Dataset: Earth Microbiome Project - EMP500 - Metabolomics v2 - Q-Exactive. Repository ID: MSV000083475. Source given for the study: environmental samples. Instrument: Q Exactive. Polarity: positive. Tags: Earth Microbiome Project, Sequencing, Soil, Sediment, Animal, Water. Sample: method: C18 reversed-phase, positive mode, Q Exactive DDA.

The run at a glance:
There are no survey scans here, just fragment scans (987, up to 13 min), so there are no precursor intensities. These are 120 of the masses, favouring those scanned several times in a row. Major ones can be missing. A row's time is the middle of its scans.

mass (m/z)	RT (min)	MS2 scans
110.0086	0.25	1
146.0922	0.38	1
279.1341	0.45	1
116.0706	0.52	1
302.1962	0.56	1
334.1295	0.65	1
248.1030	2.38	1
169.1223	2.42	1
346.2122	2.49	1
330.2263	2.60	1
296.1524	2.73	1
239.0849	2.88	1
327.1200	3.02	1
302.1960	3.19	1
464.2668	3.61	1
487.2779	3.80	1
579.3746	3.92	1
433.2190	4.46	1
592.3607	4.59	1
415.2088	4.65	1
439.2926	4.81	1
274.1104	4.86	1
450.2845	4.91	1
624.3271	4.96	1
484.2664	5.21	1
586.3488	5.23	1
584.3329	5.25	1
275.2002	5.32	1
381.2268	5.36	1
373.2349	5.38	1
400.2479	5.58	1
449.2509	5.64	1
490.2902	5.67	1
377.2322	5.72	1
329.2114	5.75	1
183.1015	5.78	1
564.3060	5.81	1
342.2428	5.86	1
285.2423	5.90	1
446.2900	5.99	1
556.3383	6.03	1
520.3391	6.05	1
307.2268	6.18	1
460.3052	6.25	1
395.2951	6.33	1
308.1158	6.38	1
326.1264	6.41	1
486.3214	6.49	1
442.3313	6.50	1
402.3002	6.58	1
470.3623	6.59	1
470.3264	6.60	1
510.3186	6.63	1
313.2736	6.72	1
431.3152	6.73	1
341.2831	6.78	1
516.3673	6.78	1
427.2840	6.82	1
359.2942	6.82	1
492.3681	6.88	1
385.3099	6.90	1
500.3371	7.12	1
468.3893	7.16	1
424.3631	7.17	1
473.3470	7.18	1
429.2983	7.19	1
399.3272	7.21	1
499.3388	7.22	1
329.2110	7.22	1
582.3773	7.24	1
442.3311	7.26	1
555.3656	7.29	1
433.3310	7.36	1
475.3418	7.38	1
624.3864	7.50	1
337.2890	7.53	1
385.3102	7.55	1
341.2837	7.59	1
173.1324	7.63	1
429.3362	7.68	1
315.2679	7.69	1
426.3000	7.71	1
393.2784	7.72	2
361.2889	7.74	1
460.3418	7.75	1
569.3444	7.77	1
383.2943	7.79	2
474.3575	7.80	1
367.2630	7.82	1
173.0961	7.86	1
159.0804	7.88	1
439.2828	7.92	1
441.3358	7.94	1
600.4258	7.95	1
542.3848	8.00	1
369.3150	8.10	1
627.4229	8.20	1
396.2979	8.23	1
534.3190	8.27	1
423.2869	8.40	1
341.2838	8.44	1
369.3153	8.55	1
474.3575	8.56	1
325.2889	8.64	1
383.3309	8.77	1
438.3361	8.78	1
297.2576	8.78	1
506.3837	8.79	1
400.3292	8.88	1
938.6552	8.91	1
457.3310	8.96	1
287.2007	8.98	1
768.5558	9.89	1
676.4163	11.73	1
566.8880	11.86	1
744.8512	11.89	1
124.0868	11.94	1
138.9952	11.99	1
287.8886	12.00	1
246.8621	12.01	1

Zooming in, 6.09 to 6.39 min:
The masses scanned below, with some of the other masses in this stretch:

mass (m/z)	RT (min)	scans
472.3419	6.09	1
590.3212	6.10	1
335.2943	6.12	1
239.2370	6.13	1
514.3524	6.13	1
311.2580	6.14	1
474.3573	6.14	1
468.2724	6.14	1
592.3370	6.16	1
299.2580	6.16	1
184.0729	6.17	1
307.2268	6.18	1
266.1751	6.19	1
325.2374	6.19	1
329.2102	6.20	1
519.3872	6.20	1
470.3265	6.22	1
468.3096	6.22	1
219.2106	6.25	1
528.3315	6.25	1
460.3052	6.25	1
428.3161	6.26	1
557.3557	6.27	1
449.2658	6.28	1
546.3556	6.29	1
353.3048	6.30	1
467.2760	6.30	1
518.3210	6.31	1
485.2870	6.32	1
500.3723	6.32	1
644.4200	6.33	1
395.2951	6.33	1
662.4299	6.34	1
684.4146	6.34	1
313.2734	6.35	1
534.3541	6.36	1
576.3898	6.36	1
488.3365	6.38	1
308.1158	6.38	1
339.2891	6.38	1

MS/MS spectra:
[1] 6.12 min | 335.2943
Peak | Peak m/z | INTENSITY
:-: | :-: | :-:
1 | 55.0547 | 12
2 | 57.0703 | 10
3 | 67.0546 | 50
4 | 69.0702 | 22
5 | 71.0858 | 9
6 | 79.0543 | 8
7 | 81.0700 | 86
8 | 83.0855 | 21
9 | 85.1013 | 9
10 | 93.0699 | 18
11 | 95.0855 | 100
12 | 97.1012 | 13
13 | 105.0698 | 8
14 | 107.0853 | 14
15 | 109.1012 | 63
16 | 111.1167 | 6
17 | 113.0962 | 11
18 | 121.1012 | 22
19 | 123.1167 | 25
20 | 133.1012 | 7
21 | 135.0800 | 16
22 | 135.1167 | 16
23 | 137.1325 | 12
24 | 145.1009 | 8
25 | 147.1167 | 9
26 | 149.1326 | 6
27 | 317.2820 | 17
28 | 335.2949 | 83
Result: Composition C22H39O2+; not identified further. Estimated probability 1.00.

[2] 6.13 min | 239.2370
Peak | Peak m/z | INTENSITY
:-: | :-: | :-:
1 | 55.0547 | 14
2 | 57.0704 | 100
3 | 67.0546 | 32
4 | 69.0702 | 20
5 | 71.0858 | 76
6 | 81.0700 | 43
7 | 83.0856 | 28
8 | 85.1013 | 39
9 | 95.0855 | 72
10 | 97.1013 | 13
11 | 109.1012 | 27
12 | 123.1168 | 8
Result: Composition C16H31O+; not identified further. Estimated probability 1.00.

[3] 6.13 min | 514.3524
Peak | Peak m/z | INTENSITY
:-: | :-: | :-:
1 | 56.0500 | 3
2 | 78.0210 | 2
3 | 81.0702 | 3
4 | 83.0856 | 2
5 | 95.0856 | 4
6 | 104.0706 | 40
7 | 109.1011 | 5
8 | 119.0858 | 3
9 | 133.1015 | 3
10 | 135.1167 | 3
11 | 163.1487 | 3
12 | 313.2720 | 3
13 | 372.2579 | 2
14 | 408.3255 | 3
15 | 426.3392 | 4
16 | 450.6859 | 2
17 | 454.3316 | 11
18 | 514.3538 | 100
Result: Losses from the precursor: C2H4O2 to 454.3316. Assigned ions: 454.3316 C29H44NO3+, 104.0706 C4H10NO2+. Ion formula probably C31H48NO5+. Estimated probability 0.70.

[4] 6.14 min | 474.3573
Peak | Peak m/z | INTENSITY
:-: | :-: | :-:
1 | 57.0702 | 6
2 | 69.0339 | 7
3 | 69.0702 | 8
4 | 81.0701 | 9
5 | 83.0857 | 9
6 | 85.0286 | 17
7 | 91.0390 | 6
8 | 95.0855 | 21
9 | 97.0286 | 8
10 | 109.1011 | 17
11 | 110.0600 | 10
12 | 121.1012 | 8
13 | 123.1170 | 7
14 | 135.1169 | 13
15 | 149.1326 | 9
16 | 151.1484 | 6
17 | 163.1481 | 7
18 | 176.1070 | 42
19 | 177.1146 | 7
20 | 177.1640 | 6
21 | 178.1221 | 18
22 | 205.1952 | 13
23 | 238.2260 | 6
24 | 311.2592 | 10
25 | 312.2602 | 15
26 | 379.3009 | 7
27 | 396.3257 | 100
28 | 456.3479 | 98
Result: Composition C29H48NO4+; not identified further. Estimated probability 1.00.

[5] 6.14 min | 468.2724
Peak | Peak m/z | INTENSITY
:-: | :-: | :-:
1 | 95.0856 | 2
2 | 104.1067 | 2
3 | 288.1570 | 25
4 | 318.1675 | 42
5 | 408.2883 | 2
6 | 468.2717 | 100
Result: Tentative formulas, best first: C21H43NO8P+ 0.88. Top candidate: [M+H]+ of C21H42NO8P.

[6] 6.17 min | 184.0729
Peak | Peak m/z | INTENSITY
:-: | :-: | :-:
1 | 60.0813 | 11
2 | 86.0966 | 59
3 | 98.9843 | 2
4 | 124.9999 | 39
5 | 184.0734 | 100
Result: Fragments: 124.9999 C2H6O4P+, 98.9843 H4O4P+, 86.0966 C5H12N+, 60.0813 C3H10N+. Composition C5H15NO4P+; not identified further. Estimated probability 1.00.

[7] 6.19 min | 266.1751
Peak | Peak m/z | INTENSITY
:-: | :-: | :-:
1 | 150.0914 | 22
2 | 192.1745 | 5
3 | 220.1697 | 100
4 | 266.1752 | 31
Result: Fragment formulas: 220.1697 C14H22NO+, 192.1745 C13H22N+, 150.0914 C9H12NO+. Composition C15H24NO3+; not identified further. Estimated probability 1.00.

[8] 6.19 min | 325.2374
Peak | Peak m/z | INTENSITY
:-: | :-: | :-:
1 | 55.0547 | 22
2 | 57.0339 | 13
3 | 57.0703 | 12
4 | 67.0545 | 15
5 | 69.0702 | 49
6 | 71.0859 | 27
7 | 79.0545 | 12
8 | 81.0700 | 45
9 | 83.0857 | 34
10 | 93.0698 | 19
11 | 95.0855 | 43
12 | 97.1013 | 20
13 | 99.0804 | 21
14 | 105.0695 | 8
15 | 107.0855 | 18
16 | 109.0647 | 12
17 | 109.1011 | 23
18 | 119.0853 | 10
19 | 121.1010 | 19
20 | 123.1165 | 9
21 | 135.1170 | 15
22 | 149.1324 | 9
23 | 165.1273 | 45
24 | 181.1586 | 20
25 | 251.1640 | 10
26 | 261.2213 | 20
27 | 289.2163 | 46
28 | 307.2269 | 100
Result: Ion C19H33O4+, likely [M+H]+ of C19H32O4; structure open. Estimated probability 0.74.

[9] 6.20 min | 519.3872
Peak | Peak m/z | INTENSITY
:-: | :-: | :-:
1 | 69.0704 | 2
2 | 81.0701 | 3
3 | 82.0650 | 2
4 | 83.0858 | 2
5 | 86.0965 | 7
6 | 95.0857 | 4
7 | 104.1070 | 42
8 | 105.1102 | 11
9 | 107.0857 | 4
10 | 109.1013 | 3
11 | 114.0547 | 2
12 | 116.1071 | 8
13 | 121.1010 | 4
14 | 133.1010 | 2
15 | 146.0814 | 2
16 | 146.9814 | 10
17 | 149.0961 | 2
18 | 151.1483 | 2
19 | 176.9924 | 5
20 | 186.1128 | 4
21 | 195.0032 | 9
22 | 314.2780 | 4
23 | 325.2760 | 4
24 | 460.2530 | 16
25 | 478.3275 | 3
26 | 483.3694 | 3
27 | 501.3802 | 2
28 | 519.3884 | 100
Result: Low-mass fragments fit 116.1071 C6H14NO+, 107.0857 C8H11+, 104.1070 C5H14NO+, 95.0857 C7H11+, 86.0965 C5H12N+. Possible markers: 104.1070 (choline), 86.0965 (leucine or isoleucine immonium).

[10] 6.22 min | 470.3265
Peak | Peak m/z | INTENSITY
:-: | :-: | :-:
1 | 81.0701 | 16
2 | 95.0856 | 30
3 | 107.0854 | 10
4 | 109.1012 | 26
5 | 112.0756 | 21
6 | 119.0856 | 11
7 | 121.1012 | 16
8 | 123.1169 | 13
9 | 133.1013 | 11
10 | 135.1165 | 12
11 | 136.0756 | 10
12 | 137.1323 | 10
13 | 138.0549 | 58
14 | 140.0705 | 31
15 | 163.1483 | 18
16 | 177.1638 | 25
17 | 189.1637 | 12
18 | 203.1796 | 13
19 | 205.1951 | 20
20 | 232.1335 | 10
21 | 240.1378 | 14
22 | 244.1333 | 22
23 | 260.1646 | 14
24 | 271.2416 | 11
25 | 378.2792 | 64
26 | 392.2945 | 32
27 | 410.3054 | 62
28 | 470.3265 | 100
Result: Composition C29H44NO4+; not identified further. Estimated probability 0.97.

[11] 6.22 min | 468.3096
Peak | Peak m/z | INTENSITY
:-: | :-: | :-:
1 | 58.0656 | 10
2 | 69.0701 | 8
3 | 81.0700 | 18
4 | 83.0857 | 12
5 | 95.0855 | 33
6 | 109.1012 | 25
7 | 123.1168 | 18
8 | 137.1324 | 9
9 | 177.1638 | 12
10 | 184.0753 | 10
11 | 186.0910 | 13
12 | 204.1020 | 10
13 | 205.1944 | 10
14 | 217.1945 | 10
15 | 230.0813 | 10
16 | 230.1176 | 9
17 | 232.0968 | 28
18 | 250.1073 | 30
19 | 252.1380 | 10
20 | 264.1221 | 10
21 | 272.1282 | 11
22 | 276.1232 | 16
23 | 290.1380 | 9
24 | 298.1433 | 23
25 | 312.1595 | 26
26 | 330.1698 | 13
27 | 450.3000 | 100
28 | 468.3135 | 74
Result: Precursor ion composition C29H42NO4+; no structure assigned.

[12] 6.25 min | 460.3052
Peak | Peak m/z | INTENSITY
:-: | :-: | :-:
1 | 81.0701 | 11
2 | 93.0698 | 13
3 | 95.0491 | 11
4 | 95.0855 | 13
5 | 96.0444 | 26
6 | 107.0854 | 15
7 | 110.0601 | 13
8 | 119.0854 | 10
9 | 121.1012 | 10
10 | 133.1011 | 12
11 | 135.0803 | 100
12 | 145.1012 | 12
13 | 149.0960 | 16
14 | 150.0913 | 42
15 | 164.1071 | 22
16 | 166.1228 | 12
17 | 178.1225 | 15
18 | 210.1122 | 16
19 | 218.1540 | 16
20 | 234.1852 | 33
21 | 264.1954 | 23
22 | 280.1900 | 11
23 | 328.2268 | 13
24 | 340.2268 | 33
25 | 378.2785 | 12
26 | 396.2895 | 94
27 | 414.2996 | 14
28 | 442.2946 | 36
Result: Peaks explained: 442.2946 C27H40NO4+, 396.2895 C26H38NO2+, 150.0913 C9H12NO+, 135.0803 C9H11O+. Composition C27H42NO5+; not identified further. Estimated probability 1.00.

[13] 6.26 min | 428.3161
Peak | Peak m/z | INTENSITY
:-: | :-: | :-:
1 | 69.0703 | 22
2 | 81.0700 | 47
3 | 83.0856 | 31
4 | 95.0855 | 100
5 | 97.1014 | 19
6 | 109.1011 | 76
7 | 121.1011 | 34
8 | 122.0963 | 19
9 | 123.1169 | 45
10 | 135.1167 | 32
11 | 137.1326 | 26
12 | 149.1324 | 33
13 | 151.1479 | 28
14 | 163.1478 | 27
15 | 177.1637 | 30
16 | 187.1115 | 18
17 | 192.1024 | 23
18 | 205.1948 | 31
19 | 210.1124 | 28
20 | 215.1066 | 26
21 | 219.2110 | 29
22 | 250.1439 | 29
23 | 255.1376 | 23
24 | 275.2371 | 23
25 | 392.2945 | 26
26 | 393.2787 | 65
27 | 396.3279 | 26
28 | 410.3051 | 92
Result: Composition C27H42NO3+; not identified further. Estimated probability 0.99.

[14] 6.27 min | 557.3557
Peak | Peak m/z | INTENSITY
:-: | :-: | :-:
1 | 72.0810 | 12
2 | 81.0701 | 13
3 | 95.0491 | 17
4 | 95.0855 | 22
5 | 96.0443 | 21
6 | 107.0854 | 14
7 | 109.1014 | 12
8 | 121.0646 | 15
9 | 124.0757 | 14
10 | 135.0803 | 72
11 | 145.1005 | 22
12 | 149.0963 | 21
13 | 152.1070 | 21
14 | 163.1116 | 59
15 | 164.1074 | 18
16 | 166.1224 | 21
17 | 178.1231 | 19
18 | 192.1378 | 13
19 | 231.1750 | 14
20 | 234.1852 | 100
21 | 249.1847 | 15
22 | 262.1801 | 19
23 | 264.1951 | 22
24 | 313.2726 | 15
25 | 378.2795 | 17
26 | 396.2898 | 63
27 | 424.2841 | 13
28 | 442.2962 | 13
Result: Low-mass fragments fit 166.1224 C10H16NO+, 163.1116 C11H15O+, 152.1070 C9H14NO+, 135.0803 C9H11O+, 95.0855 C7H11+.

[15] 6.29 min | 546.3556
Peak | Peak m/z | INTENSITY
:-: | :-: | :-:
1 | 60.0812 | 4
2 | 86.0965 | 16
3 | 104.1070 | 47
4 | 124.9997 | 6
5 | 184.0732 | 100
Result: Fragments: 184.0732 C5H15NO4P+, 124.9997 C2H6O4P+, 104.1070 C5H14NO+, 86.0965 C5H12N+, 60.0812 C3H10N+. [M+H]+ of LPC 20:3, C28H52NO7P (rule-based lipid annotation).

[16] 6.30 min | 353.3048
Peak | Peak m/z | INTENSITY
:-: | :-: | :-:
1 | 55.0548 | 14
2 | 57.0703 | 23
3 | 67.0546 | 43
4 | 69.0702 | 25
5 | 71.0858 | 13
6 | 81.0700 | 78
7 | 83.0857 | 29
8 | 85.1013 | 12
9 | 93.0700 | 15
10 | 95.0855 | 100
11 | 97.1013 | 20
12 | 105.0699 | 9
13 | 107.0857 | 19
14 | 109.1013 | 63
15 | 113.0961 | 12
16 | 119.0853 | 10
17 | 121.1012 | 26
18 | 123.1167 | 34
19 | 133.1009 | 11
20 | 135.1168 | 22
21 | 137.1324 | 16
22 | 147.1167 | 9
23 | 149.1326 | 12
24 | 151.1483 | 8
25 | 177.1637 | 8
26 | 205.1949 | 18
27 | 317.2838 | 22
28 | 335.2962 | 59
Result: Peaks explained: 109.1013 C8H13+, 95.0855 C7H11+, 81.0700 C6H9+. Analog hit: FA 18:2;O | [M+H]+ | delta +56.0626 | +C4H8. Formula C22H40O3, [M+H]+. Likely change: C4H8 more (longer chain). The formula is firmer than the structure.

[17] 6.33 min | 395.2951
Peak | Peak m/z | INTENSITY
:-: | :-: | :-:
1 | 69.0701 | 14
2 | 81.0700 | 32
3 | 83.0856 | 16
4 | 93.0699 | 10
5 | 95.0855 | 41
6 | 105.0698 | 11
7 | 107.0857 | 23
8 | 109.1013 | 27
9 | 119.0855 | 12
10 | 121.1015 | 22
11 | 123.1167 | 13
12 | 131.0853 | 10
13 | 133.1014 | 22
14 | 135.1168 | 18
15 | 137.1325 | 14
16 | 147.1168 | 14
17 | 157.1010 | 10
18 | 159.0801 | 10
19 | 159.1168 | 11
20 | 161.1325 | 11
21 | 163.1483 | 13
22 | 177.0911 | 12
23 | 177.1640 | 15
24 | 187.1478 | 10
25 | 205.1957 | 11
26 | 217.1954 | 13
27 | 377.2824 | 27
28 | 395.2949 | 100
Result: Assigned ions: 95.0855 C7H11+, 81.0700 C6H9+. Ion formula probably C27H39O2+. Estimated probability 0.73.
Structure candidates for C27H40O3 [M+H-H2O]+, most likely first: Calcipotriol, C=C1C(=CC=C2CCCC3(C)C2CCC3C(C)C=CC(O)C2CC2)CC(O)CC1O 0.19; other 0.81

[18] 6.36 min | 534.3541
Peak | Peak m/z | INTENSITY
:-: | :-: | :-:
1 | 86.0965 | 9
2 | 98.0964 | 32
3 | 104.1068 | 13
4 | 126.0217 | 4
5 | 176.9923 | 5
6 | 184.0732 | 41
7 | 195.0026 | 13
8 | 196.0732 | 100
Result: Assigned ions: 196.0732 C6H15NO4P+, 184.0732 C5H15NO4P+, 104.1068 C5H14NO+, 98.0964 C6H12N+, 86.0965 C5H12N+. LPC 19:2, C27H52NO7P, [M+H]+; lysophosphatidylcholine by its class-specific fragments.

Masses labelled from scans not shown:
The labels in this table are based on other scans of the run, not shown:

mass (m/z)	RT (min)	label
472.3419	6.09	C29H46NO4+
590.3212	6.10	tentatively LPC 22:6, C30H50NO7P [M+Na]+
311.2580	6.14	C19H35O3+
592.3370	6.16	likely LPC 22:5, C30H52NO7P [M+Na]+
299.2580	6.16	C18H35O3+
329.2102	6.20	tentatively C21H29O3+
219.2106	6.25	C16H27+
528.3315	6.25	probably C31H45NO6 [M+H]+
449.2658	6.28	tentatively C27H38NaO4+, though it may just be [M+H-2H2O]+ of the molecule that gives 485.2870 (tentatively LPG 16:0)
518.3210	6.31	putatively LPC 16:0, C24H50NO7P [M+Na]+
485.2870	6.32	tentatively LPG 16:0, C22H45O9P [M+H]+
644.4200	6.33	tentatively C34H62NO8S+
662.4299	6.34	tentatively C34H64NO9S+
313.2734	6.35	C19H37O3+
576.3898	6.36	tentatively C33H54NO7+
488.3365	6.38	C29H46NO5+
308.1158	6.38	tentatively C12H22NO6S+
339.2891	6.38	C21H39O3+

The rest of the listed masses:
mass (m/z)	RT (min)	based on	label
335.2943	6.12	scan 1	C22H39O2+
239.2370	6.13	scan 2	C16H31O+
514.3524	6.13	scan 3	tentatively C31H48NO5+
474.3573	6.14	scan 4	C29H48NO4+
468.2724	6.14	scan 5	unassigned
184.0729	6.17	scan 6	C5H15NO4P+
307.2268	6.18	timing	probably [M+H-H2O]+ of the molecule that gives 325.2374 (C19H32O4)
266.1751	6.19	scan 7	C15H24NO3+
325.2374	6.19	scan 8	probably C19H32O4 [M+H]+
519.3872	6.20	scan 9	unassigned
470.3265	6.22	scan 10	C29H44NO4+
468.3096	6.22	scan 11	C29H42NO4+
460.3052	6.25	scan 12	C27H42NO5+
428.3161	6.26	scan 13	C27H42NO3+
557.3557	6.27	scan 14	unassigned
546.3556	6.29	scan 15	LPC 20:3, C28H52NO7P [M+H]+
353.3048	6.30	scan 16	probably C22H40O3 [M+H]+
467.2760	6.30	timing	probably [M+H-H2O]+ of the molecule that gives 485.2870 (tentatively LPG 16:0)
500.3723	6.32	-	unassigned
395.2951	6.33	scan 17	tentatively C27H39O2+
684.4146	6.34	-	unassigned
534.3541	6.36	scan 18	LPC 19:2, C27H52NO7P [M+H]+

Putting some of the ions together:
- At 6.19 min, 2 masses probably come from one molecule, C19H32O4: 325.2374 [M+H]+ and 307.2268 [M+H-H2O]+.
- At 6.32 min, 2 masses probably come from one molecule, tentatively LPG 16:0 (C22H45O9P): 485.2870 [M+H]+ and 467.2760 [M+H-H2O]+.